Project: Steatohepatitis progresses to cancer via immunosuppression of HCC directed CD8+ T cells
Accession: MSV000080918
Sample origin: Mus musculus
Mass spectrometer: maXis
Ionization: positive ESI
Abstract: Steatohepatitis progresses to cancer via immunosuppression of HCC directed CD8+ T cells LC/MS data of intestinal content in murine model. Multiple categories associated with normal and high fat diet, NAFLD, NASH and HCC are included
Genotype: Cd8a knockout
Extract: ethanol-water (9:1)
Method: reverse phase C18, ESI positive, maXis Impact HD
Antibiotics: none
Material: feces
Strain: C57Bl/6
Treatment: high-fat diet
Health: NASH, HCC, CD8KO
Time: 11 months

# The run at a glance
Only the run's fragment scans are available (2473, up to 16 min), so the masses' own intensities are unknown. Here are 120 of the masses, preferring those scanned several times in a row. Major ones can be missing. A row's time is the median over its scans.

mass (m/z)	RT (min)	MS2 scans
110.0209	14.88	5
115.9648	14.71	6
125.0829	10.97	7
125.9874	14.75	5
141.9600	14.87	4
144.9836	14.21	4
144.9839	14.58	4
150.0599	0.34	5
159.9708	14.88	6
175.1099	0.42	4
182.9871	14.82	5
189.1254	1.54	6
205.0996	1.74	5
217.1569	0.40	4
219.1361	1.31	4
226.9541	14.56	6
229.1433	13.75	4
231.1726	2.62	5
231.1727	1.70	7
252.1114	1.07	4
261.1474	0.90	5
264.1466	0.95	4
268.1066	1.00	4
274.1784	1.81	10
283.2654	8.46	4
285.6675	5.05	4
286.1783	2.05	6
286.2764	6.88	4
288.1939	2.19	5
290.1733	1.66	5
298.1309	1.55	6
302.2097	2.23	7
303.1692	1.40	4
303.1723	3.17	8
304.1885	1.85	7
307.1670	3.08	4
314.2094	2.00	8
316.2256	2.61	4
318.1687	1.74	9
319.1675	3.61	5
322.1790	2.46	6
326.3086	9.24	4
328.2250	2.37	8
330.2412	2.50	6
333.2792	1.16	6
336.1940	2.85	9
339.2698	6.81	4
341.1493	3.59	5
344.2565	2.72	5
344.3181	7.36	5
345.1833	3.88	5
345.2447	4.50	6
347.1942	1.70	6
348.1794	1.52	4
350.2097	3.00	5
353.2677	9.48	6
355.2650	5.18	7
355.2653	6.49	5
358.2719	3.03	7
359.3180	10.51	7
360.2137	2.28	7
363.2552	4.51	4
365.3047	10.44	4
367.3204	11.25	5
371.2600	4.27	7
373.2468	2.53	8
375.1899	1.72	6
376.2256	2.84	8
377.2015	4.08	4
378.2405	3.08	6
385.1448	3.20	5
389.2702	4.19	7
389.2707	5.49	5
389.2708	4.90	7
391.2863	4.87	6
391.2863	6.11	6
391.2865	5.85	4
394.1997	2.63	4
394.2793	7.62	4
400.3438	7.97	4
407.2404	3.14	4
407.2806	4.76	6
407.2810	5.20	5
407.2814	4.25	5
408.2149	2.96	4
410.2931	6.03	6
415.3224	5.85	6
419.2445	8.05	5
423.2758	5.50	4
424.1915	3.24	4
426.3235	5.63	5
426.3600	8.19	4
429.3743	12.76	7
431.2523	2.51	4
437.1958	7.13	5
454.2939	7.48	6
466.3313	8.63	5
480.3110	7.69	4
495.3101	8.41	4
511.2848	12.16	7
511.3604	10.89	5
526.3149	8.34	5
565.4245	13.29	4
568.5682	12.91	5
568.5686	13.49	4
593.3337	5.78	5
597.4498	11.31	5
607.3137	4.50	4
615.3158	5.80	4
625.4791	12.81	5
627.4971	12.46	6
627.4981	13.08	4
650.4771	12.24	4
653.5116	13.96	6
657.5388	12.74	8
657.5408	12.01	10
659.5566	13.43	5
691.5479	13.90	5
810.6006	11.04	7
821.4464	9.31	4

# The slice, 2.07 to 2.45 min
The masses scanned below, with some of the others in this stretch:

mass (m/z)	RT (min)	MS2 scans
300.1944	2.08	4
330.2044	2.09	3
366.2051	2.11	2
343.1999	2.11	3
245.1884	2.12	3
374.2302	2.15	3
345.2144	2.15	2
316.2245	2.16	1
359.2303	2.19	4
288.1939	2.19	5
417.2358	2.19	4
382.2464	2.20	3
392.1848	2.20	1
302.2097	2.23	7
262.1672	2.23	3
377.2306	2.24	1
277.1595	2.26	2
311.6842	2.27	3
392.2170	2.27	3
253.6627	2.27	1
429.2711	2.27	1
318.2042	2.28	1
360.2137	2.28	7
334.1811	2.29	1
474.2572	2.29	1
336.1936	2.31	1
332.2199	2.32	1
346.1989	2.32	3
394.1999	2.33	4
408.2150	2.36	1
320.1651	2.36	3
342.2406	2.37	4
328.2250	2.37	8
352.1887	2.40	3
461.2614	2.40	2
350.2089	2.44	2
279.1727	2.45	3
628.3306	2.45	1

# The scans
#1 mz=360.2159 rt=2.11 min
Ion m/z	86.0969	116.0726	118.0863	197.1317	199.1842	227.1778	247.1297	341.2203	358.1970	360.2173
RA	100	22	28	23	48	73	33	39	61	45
Ion C16H30N3O6+, likely [M+H]+ of C16H29N3O6; structure open. A better scan would help confirm this. Estimated probability 0.89.
Fragment ions: 86.0969 = C5H12N+; 118.0863 = C5H12NO2+; 197.1317 = C15H17+; 247.1297 = C10H19N2O5+ loss of C6H11NO

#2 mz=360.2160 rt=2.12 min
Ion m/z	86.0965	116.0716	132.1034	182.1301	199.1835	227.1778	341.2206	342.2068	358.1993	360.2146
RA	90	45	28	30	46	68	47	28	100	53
Ion C16H30N3O6+, likely [M+H]+ of C16H29N3O6; structure open. A better scan would help confirm this. Estimated probability 0.90.
Fragment ions: 86.0965 = C5H12N+; 116.0716 = C5H10NO2+; 132.1034 = C6H14NO2+; 227.1778 = C12H23N2O2+ loss of C4H7NO4; 360.2146 = C16H30N3O6+ (precursor)

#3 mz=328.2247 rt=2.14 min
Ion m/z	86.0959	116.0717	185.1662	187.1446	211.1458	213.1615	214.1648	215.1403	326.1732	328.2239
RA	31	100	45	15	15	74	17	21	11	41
Ion C16H30N3O4+, likely [M+H]+ of C16H29N3O4; structure open. Estimated probability 0.95. Likely class: Carboxylic acids and derivatives.
Fragment ions: 86.0959 = C5H12N+; 116.0717 = C5H10NO2+; 185.1662 = C10H21N2O+ loss of C6H9NO3; 187.1446 = C9H19N2O2+ loss of C7H11NO2; 211.1458 = C11H19N2O2+ loss of C5H11NO2; 213.1615 = C11H21N2O2+ loss of C5H9NO2; 215.1403 = C10H19N2O3+ loss of C6H11NO; 328.2239 = C16H30N3O4+ (precursor)
Structure candidates for C16H29N3O4 [M+H]+, most likely first: Val-Leu-Pro, CC(C)CC(NC(=O)C(N)C(C)C)C(=O)N1CCCC1C(=O)O, p=29%; Val-Ile-Pro, CCC(C)C(NC(=O)C(N)C(C)C)C(=O)N1CCCC1C(=O)O, p=14%; Ile-Val-Pro, CCC(C)C(N)C(=O)NC(C(=O)N1CCCC1C(=O)O)C(C)C, p=6%; Leu-Val-Pro, CC(C)CC(N)C(=O)NC(C(=O)N1CCCC1C(=O)O)C(C)C, p=5%; other, p=46%

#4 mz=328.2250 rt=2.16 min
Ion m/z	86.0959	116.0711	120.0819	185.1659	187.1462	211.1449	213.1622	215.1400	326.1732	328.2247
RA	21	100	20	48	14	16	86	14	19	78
Ion C16H30N3O4+, likely [M+H]+ of C16H29N3O4; structure open. Estimated probability 0.95. Likely class: Carboxylic acids and derivatives.
Fragment ions: 86.0959 = C5H12N+; 116.0711 = C5H10NO2+; 120.0819 = C8H10N+; 185.1659 = C10H21N2O+ loss of C6H9NO3; 187.1462 = C14H19+; 211.1449 = C11H19N2O2+ loss of C5H11NO2; 215.1400 = C10H19N2O3+ loss of C6H11NO; 328.2247 = C16H30N3O4+ (precursor)
Structure candidates for C16H29N3O4 [M+H]+, most likely first: Val-Leu-Pro, CC(C)CC(NC(=O)C(N)C(C)C)C(=O)N1CCCC1C(=O)O, p=29%; Val-Ile-Pro, CCC(C)C(NC(=O)C(N)C(C)C)C(=O)N1CCCC1C(=O)O, p=15%; Ile-Val-Pro, CCC(C)C(N)C(=O)NC(C(=O)N1CCCC1C(=O)O)C(C)C, p=3%; Leu-Val-Pro, CC(C)CC(N)C(=O)NC(C(=O)N1CCCC1C(=O)O)C(C)C, p=3%; other, p=50%

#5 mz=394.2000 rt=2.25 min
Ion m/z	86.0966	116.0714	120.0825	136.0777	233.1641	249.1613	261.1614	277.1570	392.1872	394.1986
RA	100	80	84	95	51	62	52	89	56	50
Ion C19H28N3O6+, likely [M+H]+ of C19H27N3O6; structure open. A better scan would help confirm this. Estimated probability 0.84.
Fragment ions: 86.0966 = C5H12N+; 116.0714 = C5H10NO2+; 233.1641 = C14H21N2O+ loss of C5H7NO5; 249.1613 = C14H21N2O2+ loss of C5H7NO4; 261.1614 = C15H21N2O2+ loss of C4H7NO4; 394.1986 = C19H28N3O6+ (precursor)

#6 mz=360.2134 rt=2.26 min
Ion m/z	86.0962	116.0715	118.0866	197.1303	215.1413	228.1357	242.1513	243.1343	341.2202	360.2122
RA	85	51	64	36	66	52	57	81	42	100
Ion C16H30N3O6+, likely [M+H]+ of C16H29N3O6; structure open. Estimated probability 0.95.
Fragment ions: 86.0962 = C5H12N+; 116.0715 = C5H10NO2+; 118.0866 = C5H12NO2+; 242.1513 = C11H20N3O3+ loss of C5H10O3; 243.1343 = C11H19N2O4+ loss of C5H11NO2; 360.2122 = C16H30N3O6+ (precursor)
Structure candidates for C16H29N3O6 [M+H]+, most likely first: Glu-Leu-Val, CC(C)CC(NC(=O)C(N)CCC(=O)O)C(=O)NC(C(=O)O)C(C)C, p=7%; Glu-Ile-Val, CCC(C)C(NC(=O)C(N)CCC(=O)O)C(=O)NC(C(=O)O)C(C)C, p=6%; other, p=87%

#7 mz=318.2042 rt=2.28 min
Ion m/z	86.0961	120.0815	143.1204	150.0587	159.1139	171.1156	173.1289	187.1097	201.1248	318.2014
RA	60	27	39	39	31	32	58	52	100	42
Ion C14H28N3O5+, likely [M+H]+ of C14H27N3O5; structure open. Estimated probability 0.95. Likely class: Carboxylic acids and derivatives.
Fragment ions: 86.0961 = C5H12N+; 120.0815 = C8H10N+; 159.1139 = C7H15N2O2+ loss of C7H13NO3; 171.1156 = C13H15+; 173.1289 = C8H17N2O2+ loss of C6H11NO3; 201.1248 = C9H17N2O3+ loss of C5H11NO2; 318.2014 = C14H28N3O5+ (precursor)

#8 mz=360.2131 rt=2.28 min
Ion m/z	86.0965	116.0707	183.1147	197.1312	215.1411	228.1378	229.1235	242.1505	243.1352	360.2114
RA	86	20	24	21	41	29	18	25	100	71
Ion C16H30N3O6+, likely [M+H]+ of C16H29N3O6; structure open. Estimated probability 0.95.
Fragment ions: 86.0965 = C5H12N+; 116.0707 = C5H10NO2+; 197.1312 = C15H17+; 228.1378 = C15H18NO+; 229.1235 = C15H17O2+; 242.1505 = C11H20N3O3+ loss of C5H10O3; 243.1352 = C11H19N2O4+ loss of C5H11NO2; 360.2114 = C16H30N3O6+ (precursor)

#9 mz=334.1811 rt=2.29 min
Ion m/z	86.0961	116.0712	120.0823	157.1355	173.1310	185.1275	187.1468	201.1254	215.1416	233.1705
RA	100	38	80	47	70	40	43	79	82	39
Best ion formula, uncertain: C14H28N3O4S+. A better scan would help confirm this. Estimated probability 0.51.
Fragment ions: 86.0961 = C5H12N+; 116.0712 = C5H10NO2+; 120.0823 = C8H10N+; 173.1310 = C13H17+; 185.1275 = C9H17N2O2+ loss of C5H11NO2S; 233.1705 = C11H25N2OS+ loss of C3H3NO3

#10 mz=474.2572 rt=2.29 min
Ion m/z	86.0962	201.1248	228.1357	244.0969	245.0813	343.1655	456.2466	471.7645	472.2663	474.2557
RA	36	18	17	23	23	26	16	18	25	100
Mass differences fit H2O to 456.2466. Low-mass fragments fit 86.0962 C5H12N+.

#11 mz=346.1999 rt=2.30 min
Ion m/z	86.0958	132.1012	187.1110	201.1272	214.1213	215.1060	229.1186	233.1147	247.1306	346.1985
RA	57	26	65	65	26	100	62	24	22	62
Ion C15H28N3O6+, likely [M+H]+ of C15H27N3O6; structure open. Estimated probability 0.97.
Fragment ions: 86.0958 = C5H12N+; 132.1012 = C6H14NO2+; 187.1110 = C13H15O+; 201.1272 = C14H17O+; 214.1213 = C14H16NO+; 215.1060 = C14H15O2+; 229.1186 = C10H17N2O4+ loss of C5H11NO2; 247.1306 = C10H19N2O5+ loss of C5H9NO; 346.1985 = C15H28N3O6+ (precursor)

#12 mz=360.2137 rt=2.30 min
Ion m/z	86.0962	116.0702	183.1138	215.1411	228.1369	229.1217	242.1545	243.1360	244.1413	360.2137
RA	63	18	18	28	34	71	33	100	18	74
Ion C16H30N3O6+, likely [M+H]+ of C16H29N3O6; structure open. Estimated probability 0.90.
Fragment ions: 86.0962 = C5H12N+; 116.0702 = C5H10NO2+; 183.1138 = C9H15N2O2+ loss of C7H15NO4; 228.1369 = C15H18NO+; 229.1217 = C15H17O2+; 360.2137 = C16H30N3O6+ (precursor)

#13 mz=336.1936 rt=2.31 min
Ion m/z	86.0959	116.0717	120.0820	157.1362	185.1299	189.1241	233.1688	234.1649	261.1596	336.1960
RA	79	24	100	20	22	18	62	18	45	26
Tentatively Leu-Phe-Gly, CC(C)CC(N)C(=O)NC(Cc1ccccc1)C(=O)NCC(=O)O or a related isomer (C17H25N3O4, [M+H]+). Estimated probability 0.52. Likely class: Polypeptides.
Fragment ions: 86.0959 = C5H12N+; 116.0717 = C5H10NO2+; 120.0820 = C8H10N+; 185.1299 = C9H17N2O2+ loss of C8H9NO2; 189.1241 = C8H17N2O3+ loss of C9H9NO; 261.1596 = C15H21N2O2+ loss of C2H5NO2
Structure candidates for C17H25N3O4 [M+H]+, most likely first: Leu-Phe-Gly, CC(C)CC(N)C(=O)NC(Cc1ccccc1)C(=O)NCC(=O)O, p=38%; Ile-Phe-Gly, CCC(C)C(N)C(=O)NC(Cc1ccccc1)C(=O)NCC(=O)O, p=7%; other, p=55%

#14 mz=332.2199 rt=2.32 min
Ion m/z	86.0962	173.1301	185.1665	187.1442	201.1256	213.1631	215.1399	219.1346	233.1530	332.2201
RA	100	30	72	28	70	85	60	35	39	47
Ion C15H30N3O5+, likely [M+H]+ of C15H29N3O5; structure open. Estimated probability 0.97.
Fragment ions: 86.0962 = C5H12N+; 173.1301 = C8H17N2O2+ loss of C7H13NO3; 185.1665 = C10H21N2O+ loss of C5H9NO4; 187.1442 = C9H19N2O2+ loss of C6H11NO3; 215.1399 = C10H19N2O3+ loss of C5H11NO2; 219.1346 = C9H19N2O4+ loss of C6H11NO; 332.2201 = C15H30N3O5+ (precursor)

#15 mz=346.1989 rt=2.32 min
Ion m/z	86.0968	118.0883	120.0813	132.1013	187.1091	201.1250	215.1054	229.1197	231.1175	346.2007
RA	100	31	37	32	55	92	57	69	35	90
Ion C15H28N3O6+, likely [M+H]+ of C15H27N3O6; structure open. Estimated probability 0.94.
Fragment ions: 86.0968 = C5H12N+; 120.0813 = C8H10N+; 132.1013 = C6H14NO2+; 187.1091 = C8H15N2O3+ loss of C7H13NO3; 201.1250 = C9H17N2O3+ loss of C6H11NO3; 215.1054 = C14H15O2+; 229.1197 = C10H17N2O4+ loss of C5H11NO2; 346.2007 = C15H28N3O6+ (precursor)

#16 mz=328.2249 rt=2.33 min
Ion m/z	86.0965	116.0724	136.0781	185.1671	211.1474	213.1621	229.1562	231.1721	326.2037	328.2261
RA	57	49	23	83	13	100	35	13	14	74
The ion is C16H30N3O4+. A better scan would help confirm this. Some main peaks are unassigned, so the spectrum may be mixed.

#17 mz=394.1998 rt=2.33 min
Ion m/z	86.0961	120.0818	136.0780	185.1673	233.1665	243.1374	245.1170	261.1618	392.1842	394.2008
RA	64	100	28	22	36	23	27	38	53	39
Ion C19H28N3O6+, likely [M+H]+ of C19H27N3O6; structure open. Estimated probability 0.95.
Fragment ions: 86.0961 = C5H12N+; 120.0818 = C8H10N+; 233.1665 = C14H21N2O+ loss of C5H7NO5; 243.1374 = C16H19O2+ loss of C3H9N3O4; 245.1170 = C15H17O3+ loss of C4H11N3O3; 261.1618 = C15H21N2O2+ loss of C4H7NO4; 394.2008 = C19H28N3O6+ (precursor)

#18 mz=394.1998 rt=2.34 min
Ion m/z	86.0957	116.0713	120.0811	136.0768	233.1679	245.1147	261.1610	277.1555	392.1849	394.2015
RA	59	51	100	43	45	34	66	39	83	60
Ion C19H28N3O6+, likely [M+H]+ of C19H27N3O6; structure open. Estimated probability 0.95.
Fragment ions: 86.0957 = C5H12N+; 116.0713 = C5H10NO2+; 120.0811 = C8H10N+; 136.0768 = C8H10NO+; 261.1610 = C15H21N2O2+ loss of C4H7NO4; 277.1555 = C15H21N2O3+ loss of C4H7NO3; 394.2015 = C19H28N3O6+ (precursor)

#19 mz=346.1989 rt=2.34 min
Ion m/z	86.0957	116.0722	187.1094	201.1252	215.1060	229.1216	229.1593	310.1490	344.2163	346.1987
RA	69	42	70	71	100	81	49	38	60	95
Ion C15H28N3O6+, likely [M+H]+ of C15H27N3O6; structure open. A better scan would help confirm this. Estimated probability 0.90.
Fragment ions: 86.0957 = C5H12N+; 116.0722 = C5H10NO2+; 187.1094 = C8H15N2O3+ loss of C7H13NO3; 215.1060 = C14H15O2+; 346.1987 = C15H28N3O6+ (precursor)

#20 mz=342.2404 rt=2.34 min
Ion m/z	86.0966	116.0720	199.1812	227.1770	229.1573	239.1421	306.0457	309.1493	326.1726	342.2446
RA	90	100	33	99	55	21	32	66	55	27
Ion C17H32N3O4+, likely [M+H]+ of C17H31N3O4; structure open. A better scan would help confirm this. Estimated probability 0.77.
Fragment ions: 86.0966 = C5H12N+; 116.0720 = C5H10NO2+; 199.1812 = C11H23N2O+ loss of C6H9NO3; 227.1770 = C12H23N2O2+ loss of C5H9NO2; 229.1573 = C16H21O+
Structure candidates for C17H31N3O4 [M+H]+, most likely first: Ile-Ile-Pro, CCC(C)C(N)C(=O)NC(C(=O)N1CCCC1C(=O)O)C(C)CC, p=14%; Leu-Ile-Pro, CCC(C)C(NC(=O)C(N)CC(C)C)C(=O)N1CCCC1C(=O)O, p=12%; Ile-Leu-Pro, CCC(C)C(N)C(=O)NC(CC(C)C)C(=O)N1CCCC1C(=O)O, p=12%; Leu-Leu-Pro, CC(C)CC(N)C(=O)NC(CC(C)C)C(=O)N1CCCC1C(=O)O, p=8%; other, p=54%

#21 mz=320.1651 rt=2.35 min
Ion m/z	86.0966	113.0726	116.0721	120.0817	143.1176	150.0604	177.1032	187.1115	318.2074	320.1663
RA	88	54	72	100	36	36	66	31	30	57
Best ion formula, uncertain: C13H26N3O4S+. A better scan would help confirm this. Estimated probability 0.70.
Fragment ions: 86.0966 = C5H12N+; 113.0726 = C5H9N2O+; 116.0721 = C5H10NO2+; 120.0817 = C8H10N+; 143.1176 = C7H15N2O+ loss of C6H11NO3S; 177.1032 = C10H13N2O+; 320.1663 = C13H26N3O4S+ (precursor)
Structure candidates for C13H25N3O4S [M+H]+, most likely first: Leu-Gly-Met, CSCCC(NC(=O)CNC(=O)C(N)CC(C)C)C(=O)O, p=12%; Ile-Gly-Met, CCC(C)C(N)C(=O)NCC(=O)NC(CCSC)C(=O)O, p=6%; Gly-Leu-Met, CSCCC(NC(=O)C(CC(C)C)NC(=O)CN)C(=O)O, p=6%; other, p=76%

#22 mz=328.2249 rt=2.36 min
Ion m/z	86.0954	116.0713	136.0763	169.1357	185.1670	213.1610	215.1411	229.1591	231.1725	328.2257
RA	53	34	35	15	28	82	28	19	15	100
Ion C16H30N3O4+, likely [M+H]+ of C16H29N3O4; structure open. Estimated probability 0.97. Likely class: Carboxylic acids and derivatives.
Fragment ions: 86.0954 = C5H12N+; 116.0713 = C5H10NO2+; 136.0763 = C8H10NO+ loss of C8H20N2O3; 213.1610 = C11H21N2O2+ loss of C5H9NO2; 328.2257 = C16H30N3O4+ (precursor)
Structure candidates for C16H29N3O4 [M+H]+, most likely first: Leu-Val-Pro, CC(C)CC(N)C(=O)NC(C(=O)N1CCCC1C(=O)O)C(C)C, p=6%; Ile-Val-Pro, CCC(C)C(N)C(=O)NC(C(=O)N1CCCC1C(=O)O)C(C)C, p=4%; Val-Leu-Pro, CC(C)CC(NC(=O)C(N)C(C)C)C(=O)N1CCCC1C(=O)O, p=3%; other, p=87%

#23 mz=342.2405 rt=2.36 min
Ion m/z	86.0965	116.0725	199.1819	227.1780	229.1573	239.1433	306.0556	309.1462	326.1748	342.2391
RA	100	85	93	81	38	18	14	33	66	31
The ion is C17H32N3O4+. A better scan would help confirm this.

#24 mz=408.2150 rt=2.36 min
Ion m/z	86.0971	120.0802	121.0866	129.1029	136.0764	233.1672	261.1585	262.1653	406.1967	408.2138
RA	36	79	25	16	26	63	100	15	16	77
Best ion formula, uncertain: C20H30N3O6+. This spectrum alone may not be enough to confirm it. Estimated probability 0.60.
Fragment ions: 86.0971 = C5H12N+; 120.0802 = C8H10N+; 121.0866 = C5H13O3+; 129.1029 = C6H13N2O+; 136.0764 = C8H10NO+; 233.1672 = C14H21N2O+ loss of C6H9NO5; 261.1585 = C15H21N2O2+ loss of C5H9NO4; 262.1653 = C12H24NO5+ loss of C8H6N2O; 408.2138 = C20H30N3O6+ (precursor)
Structure candidates for C20H29N3O6 [M+H]+, most likely first: CC(C)CC(NC(=O)CCC(N)C(=O)O)C(=O)NC(Cc1ccccc1)C(=O)O (in silico), p=11%; CCC(C)C(NC(=O)CCC(N)C(=O)O)C(=O)NC(Cc1ccccc1)C(=O)O, p=7%; other, p=82%

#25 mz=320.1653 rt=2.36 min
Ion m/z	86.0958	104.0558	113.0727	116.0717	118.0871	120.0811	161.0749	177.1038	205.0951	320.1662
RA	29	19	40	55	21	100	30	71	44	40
Best ion formula, uncertain: C13H26N3O4S+. A better scan would help confirm this. Estimated probability 0.72.
Fragment ions: 86.0958 = C5H12N+; 116.0717 = C5H10NO2+; 118.0871 = C5H12NO2+; 120.0811 = C8H10N+; 161.0749 = C6H13N2OS+ loss of C7H13NO3; 205.0951 = C11H13N2O2+; 320.1662 = C13H26N3O4S+ (precursor)
Structure candidates for C13H25N3O4S [M+H]+, most likely first: Leu-Gly-Met, CSCCC(NC(=O)CNC(=O)C(N)CC(C)C)C(=O)O, p=12%; Ile-Gly-Met, CCC(C)C(N)C(=O)NCC(=O)NC(CCSC)C(=O)O, p=6%; Gly-Leu-Met, CSCCC(NC(=O)C(CC(C)C)NC(=O)CN)C(=O)O, p=6%; other, p=76%

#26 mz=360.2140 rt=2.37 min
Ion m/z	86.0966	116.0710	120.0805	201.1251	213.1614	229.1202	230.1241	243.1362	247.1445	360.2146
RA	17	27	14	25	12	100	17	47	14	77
Ion C16H30N3O6+, likely [M+H]+ of C16H29N3O6; structure open. Estimated probability 0.91.
Fragment ions: 86.0966 = C5H12N+; 116.0710 = C5H10NO2+; 120.0805 = C8H10N+; 213.1614 = C11H21N2O2+ loss of C5H9NO4; 247.1445 = C14H19N2O2+; 360.2146 = C16H30N3O6+ (precursor)

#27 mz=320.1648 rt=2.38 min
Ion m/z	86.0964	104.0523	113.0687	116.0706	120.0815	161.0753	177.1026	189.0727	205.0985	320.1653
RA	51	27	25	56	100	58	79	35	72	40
Ion C13H26N3O4S+, likely [M+H]+ of C13H25N3O4S; structure open. A better scan would help confirm this. Estimated probability 0.90.
Fragment ions: 86.0964 = C5H12N+; 104.0523 = C4H10NS+; 116.0706 = C5H10NO2+; 120.0815 = C8H10N+; 161.0753 = C6H13N2OS+ loss of C7H13NO3; 177.1026 = C10H13N2O+; 189.0727 = C12H13S+; 320.1653 = C13H26N3O4S+ (precursor)

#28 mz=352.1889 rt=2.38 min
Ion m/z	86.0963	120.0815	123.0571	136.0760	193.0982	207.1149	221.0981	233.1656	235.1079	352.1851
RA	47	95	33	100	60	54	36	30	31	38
Ion C17H26N3O5+, likely [M+H]+ of C17H25N3O5; structure open. Estimated probability 0.77.
Fragment ions: 86.0963 = C5H12N+; 120.0815 = C8H10N+; 136.0760 = C8H10NO+; 193.0982 = C10H13N2O2+ loss of C7H13NO3; 221.0981 = C16H13O+; 233.1656 = C14H21N2O+ loss of C3H5NO4; 235.1079 = C12H15N2O3+ loss of C5H11NO2; 352.1851 = C17H26N3O5+ (precursor)

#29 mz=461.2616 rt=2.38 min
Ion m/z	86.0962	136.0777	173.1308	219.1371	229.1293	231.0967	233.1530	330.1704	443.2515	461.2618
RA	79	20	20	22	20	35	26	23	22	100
Best ion formula, uncertain: C20H37N4O8+. A better scan would help confirm this. Estimated probability 0.70.
Fragment ions: 86.0962 = C5H12N+; 173.1308 = C13H17+; 219.1371 = C14H19O2+; 229.1293 = C9H17N4O3+; 231.0967 = C9H15N2O5+; 233.1530 = C15H21O2+; 330.1704 = C19H24NO4+; 443.2515 = C20H35N4O7+ loss of H2O; 461.2618 = C20H37N4O8+ (precursor)

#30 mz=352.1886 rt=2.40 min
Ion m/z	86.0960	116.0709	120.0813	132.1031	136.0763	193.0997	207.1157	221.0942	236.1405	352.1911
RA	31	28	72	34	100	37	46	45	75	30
Best ion formula, uncertain: C17H26N3O5+. Estimated probability 0.59.
Fragment ions: 86.0960 = C5H12N+; 116.0709 = C5H10NO2+; 120.0813 = C8H10N+; 132.1031 = C6H14NO2+; 136.0763 = C8H10NO+; 193.0997 = C15H13+; 207.1157 = C16H15+; 236.1405 = C12H18N3O2+ loss of C5H8O3

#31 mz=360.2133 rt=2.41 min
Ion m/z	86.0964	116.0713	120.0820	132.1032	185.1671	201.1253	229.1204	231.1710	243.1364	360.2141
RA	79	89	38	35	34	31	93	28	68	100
Ion C16H30N3O6+, likely [M+H]+ of C16H29N3O6; structure open. Estimated probability 0.87.
Fragment ions: 86.0964 = C5H12N+; 116.0713 = C5H10NO2+; 120.0820 = C8H10N+; 132.1032 = C6H14NO2+; 231.1710 = C11H23N2O3+ loss of C5H7NO3; 360.2141 = C16H30N3O6+ (precursor)

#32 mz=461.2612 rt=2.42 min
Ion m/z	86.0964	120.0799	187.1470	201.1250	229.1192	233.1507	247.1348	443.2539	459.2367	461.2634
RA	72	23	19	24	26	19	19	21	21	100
Best ion formula, uncertain: C20H37N4O8+. This spectrum alone may not be enough to confirm it. Estimated probability 0.66.
Fragment ions: 86.0964 = C5H12N+; 120.0799 = C8H10N+; 187.1470 = C14H19+; 201.1250 = C9H17N2O3+; 229.1192 = C10H17N2O4+; 233.1507 = C10H21N2O4+; 443.2539 = C20H35N4O7+ loss of H2O; 461.2634 = C20H37N4O8+ (precursor)

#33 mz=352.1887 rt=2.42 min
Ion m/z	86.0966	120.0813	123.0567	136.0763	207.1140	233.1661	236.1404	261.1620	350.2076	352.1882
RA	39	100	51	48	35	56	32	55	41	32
Ion C17H26N3O5+, likely [M+H]+ of C17H25N3O5; structure open. A better scan would help confirm this. Estimated probability 0.71.
Fragment ions: 86.0966 = C5H12N+; 120.0813 = C8H10N+; 123.0567 = C6H7N2O+; 136.0763 = C8H10NO+; 207.1140 = C11H15N2O2+ loss of C6H11NO3; 233.1661 = C14H21N2O+ loss of C3H5NO4; 236.1404 = C12H18N3O2+ loss of C5H8O3; 261.1620 = C15H21N2O2+ loss of C2H5NO3; 352.1882 = C17H26N3O5+ (precursor)
Structure candidates for C17H25N3O5 [M+H]+, most likely first: Ser-Val-Phe, CC(C)C(NC(=O)C(N)CO)C(=O)NC(Cc1ccccc1)C(=O)O, p=25%; CC(C)C(NC(=O)C(O)CN)C(=O)NC(Cc1ccccc1)C(=O)O, p=8%; other, p=67%

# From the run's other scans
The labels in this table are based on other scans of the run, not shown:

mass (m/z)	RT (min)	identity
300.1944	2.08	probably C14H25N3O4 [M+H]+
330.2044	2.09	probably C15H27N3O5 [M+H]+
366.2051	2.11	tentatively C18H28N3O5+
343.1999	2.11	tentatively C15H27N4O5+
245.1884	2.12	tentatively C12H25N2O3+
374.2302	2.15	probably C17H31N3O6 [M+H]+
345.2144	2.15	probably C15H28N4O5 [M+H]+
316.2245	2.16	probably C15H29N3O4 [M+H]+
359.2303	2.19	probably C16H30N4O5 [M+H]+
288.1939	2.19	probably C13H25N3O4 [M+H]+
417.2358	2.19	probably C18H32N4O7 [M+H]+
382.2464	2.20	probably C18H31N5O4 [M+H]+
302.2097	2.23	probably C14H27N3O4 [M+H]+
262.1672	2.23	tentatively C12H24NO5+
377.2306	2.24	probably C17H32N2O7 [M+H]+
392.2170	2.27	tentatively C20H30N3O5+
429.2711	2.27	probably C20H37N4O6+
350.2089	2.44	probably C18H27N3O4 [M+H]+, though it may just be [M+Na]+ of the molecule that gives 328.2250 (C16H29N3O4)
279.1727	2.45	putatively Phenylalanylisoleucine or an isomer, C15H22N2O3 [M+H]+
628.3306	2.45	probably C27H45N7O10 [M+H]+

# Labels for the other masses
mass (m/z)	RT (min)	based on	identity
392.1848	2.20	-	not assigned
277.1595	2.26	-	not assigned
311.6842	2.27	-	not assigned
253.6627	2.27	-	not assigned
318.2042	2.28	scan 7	probably C14H27N3O5 [M+H]+
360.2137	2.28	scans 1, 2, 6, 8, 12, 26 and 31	probably C16H29N3O6 [M+H]+
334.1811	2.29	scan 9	tentatively C14H28N3O4S+
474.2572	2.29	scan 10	not assigned
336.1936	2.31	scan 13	tentatively Leu-Phe-Gly or an isomer, C17H25N3O4 [M+H]+
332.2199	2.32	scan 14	probably C15H29N3O5 [M+H]+
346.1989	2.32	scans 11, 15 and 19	probably C15H27N3O6 [M+H]+
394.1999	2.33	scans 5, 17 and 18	probably C19H27N3O6 [M+H]+
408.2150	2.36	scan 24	tentatively C20H30N3O6+
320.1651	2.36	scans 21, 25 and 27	probably C13H25N3O4S [M+H]+
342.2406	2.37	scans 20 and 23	probably C17H31N3O4 [M+H]+
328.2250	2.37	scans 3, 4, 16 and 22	probably C16H29N3O4 [M+H]+
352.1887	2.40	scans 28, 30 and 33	probably C17H25N3O5 [M+H]+
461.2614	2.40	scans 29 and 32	tentatively C20H37N4O8+